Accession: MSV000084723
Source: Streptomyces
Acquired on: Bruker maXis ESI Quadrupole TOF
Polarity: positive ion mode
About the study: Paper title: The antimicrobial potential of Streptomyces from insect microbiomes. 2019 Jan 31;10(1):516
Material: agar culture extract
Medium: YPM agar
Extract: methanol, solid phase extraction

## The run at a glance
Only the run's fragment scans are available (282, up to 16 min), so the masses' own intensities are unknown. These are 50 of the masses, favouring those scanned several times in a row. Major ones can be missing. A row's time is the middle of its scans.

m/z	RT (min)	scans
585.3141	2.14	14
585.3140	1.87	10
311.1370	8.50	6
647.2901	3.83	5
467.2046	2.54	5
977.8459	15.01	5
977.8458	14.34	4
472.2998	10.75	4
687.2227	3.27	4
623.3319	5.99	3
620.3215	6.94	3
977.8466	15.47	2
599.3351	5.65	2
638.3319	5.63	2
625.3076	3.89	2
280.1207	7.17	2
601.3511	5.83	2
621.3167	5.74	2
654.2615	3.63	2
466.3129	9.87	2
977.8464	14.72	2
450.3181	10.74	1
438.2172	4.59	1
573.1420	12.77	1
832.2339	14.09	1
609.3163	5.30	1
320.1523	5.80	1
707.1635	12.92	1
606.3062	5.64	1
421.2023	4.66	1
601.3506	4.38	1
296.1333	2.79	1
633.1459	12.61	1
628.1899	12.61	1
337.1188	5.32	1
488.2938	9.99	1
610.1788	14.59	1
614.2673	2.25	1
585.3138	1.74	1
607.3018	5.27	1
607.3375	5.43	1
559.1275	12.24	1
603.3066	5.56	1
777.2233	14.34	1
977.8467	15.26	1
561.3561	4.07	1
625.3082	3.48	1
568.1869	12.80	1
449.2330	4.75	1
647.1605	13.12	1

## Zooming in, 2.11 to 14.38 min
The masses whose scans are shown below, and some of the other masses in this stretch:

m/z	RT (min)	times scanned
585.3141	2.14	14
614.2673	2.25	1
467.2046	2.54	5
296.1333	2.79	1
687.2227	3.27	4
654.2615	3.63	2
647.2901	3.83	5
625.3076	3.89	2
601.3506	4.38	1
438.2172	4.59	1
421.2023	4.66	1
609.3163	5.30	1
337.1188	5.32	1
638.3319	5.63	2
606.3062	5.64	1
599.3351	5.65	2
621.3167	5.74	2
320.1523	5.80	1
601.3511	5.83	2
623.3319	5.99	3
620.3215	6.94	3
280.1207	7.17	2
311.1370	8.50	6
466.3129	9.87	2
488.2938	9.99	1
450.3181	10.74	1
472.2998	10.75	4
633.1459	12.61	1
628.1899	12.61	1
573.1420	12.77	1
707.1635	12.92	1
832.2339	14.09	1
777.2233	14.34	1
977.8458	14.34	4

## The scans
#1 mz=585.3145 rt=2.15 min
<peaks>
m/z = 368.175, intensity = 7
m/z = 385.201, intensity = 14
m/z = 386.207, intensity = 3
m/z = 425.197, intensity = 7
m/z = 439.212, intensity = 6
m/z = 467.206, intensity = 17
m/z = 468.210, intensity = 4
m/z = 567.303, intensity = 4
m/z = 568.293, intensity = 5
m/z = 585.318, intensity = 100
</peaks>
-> Candidate ion formulas, none certain: C32H45N2O8+ 0.24. Losses from the precursor: NH3 to 568.293, H2O to 567.303.

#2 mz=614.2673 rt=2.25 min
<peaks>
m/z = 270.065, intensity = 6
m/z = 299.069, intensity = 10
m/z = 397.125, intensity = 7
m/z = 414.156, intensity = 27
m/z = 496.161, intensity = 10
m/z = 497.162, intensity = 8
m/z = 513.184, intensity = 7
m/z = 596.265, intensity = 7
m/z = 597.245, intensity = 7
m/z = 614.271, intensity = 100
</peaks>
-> Candidate ion formulas, none certain: C29H45NO11P+ 0.12. Losses from the precursor: NH3 to 597.245, H2O to 596.265.

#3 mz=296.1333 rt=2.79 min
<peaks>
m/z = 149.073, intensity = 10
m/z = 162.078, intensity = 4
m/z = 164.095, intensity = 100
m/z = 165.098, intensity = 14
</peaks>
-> Tentatively N6,N6-Dimethyladenosine, CN(C)c1ncnc2c1ncn2C1OC(CO)C(O)C1O (C12H17N5O4, [M+H]+). Estimated probability 0.55. Class: Purine nucleosides.
Structure candidates for C12H17N5O4 [M+H]+, most likely first: N6,N6-Dimethyladenosine, CN(C)c1ncnc2c1ncn2C1OC(CO)C(O)C1O, p=0.55; not listed, p=0.45

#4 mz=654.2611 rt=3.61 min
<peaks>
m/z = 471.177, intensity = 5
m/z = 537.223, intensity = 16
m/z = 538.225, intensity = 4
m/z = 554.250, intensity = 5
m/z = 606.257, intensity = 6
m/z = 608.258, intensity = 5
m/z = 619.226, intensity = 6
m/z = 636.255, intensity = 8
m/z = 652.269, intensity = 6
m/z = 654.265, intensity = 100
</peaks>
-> Losses from the precursor: H2O to 636.255, H2O + NH3 to 619.226, CH2O2 to 608.258, CH4S to 606.257.

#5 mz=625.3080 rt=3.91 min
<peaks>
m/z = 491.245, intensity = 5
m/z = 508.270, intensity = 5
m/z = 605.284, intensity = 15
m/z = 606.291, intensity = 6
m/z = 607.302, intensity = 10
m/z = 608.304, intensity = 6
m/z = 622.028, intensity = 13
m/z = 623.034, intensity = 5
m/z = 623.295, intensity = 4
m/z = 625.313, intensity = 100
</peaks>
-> Losses from the precursor: H2O to 607.302.

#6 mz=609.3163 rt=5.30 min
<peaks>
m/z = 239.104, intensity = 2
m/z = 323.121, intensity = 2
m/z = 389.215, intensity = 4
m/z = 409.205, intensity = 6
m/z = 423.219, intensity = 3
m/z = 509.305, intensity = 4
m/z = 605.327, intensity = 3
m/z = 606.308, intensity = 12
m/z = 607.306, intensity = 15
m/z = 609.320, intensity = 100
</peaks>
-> Best ion formula, uncertain: C26H46N6NaO9+. This scan alone may not settle the call.

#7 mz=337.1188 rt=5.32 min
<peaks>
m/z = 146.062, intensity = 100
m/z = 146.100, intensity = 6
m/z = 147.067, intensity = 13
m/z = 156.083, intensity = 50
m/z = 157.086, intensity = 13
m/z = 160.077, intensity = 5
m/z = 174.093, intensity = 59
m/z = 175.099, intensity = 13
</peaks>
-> Candidate ion formulas, none certain: C16H21N2O4S+ 0.18.

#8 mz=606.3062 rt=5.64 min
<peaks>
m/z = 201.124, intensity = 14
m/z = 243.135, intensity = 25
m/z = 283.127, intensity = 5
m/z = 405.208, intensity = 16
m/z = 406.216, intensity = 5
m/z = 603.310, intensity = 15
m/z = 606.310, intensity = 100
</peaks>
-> Best ion formula, uncertain: C27H45N5NaO9+. Another ion of the same compound would help confirm this. Estimated probability 0.57.

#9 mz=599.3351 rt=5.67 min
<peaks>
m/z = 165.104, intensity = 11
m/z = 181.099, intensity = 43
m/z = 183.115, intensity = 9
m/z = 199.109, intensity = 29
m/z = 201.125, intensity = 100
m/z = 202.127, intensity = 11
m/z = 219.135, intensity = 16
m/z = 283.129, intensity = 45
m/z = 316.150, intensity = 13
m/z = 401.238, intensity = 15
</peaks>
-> Ion C27H47N6O9+, likely [M+H]+ of C27H46N6O9; structure open. Estimated probability 0.88. Class: Macrolactams.
Structure candidates for C27H46N6O9 [M+H]+, most likely first: O=C1CCC(=O)N(O)CCCCCNC(=O)CCC(=O)N(O)CCCCCNC(=O)CCC(=O)N(O)CCCC=CN1 (in silico), p=0.15; not listed, p=0.85

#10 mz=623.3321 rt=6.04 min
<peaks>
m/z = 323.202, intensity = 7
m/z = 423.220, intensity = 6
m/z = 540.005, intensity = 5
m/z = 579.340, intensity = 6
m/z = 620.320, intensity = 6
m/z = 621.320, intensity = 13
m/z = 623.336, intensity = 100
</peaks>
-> Composition C27H48N6NaO9+; not identified further. This scan alone may not settle the call.

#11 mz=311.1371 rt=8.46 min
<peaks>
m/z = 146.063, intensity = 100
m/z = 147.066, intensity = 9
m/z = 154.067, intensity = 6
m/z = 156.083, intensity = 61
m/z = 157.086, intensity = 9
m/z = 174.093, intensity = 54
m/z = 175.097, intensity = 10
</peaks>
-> Candidate ion formulas, none certain: C10H23N4O5S+ 0.11.

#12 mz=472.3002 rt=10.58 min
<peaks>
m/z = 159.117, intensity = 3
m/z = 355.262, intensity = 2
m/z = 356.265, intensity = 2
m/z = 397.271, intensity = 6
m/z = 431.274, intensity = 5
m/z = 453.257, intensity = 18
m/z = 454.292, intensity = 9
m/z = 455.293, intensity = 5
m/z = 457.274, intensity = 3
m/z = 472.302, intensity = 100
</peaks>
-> Best ion formula, uncertain: C26H43NNaO5+.

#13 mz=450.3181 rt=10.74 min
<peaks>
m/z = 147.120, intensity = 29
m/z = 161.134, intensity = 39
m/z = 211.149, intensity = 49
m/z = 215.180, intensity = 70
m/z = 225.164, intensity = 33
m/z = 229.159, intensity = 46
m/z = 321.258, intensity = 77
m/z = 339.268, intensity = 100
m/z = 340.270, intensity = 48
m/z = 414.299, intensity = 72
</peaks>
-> [M+H]+ of C26H43NO5, probably Glycoursodeoxycholic acid, CC(CCC(=O)NCC(=O)O)C1CCC2C3C(O)CC4CC(O)CCC4(C)C3CCC12C. Estimated probability 0.80. Class: Steroids and steroid derivatives.
Structure candidates for C26H43NO5 [M+H]+, most likely first: Glycoursodeoxycholic acid, CC(CCC(=O)NCC(=O)O)C1CCC2C3C(O)CC4CC(O)CCC4(C)C3CCC12C, p=0.80; glycodeoxycholic acid, CC(CCC(=O)NCC(=O)O)C1CCC2C3CCC4CC(O)CCC4(C)C3CC(O)C12C, p=0.03; not listed, p=0.17

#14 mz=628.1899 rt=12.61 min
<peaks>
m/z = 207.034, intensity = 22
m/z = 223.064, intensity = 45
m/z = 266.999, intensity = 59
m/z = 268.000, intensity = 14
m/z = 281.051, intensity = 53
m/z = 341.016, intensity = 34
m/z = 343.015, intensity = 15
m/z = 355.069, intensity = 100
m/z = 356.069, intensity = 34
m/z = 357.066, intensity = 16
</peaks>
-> Not annotated.

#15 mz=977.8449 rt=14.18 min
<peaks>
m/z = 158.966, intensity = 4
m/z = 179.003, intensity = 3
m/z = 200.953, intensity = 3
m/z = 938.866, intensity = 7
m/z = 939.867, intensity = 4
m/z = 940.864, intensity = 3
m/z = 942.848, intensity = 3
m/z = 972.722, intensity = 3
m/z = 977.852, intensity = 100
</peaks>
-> Reads as siloxane background ion. This scan alone may not settle the call. Estimated probability 0.93.

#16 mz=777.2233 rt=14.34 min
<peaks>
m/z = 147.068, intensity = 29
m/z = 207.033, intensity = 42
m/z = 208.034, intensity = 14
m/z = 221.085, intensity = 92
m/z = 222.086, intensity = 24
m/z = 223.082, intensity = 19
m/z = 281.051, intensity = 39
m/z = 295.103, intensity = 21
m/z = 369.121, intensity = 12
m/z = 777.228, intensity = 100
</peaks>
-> Reads as siloxane background ion. Estimated probability 0.95.

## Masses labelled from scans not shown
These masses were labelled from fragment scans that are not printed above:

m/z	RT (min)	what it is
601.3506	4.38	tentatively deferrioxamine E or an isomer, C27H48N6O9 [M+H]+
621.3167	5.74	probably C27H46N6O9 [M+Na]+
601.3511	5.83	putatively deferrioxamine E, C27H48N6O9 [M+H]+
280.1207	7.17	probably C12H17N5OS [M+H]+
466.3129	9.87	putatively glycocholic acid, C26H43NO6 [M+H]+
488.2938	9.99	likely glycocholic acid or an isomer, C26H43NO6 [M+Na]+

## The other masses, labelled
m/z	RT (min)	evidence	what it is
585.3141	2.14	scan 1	not assigned
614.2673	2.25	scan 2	not assigned
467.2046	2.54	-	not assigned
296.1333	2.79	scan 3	tentatively N6,N6-Dimethyladenosine, C12H17N5O4 [M+H]+
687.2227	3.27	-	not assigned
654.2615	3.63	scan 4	not assigned
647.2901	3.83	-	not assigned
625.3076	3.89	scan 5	not assigned
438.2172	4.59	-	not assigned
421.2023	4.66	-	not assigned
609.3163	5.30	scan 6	tentatively C26H46N6NaO9+
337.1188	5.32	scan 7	not assigned
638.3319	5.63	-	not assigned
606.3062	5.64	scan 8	tentatively C27H45N5NaO9+
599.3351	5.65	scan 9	probably C27H46N6O9 [M+H]+
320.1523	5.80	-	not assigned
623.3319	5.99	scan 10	probably C27H48N6NaO9+
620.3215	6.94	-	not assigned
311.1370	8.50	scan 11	not assigned
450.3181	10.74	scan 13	likely Glycoursodeoxycholic acid, C26H43NO5 [M+H]+
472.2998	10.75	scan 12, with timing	probably [M+Na]+ of the molecule that gives 450.3181 (likely Glycoursodeoxycholic acid)
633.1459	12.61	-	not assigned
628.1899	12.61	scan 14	not assigned
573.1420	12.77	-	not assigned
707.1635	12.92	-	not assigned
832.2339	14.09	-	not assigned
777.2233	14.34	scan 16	probably a siloxane background ion
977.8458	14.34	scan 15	probably a siloxane background ion

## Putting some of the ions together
- At 10.74 min, 2 masses probably come from one molecule, likely Glycoursodeoxycholic acid (C26H43NO5): 450.3181 [M+H]+ and 472.2998 [M+Na]+.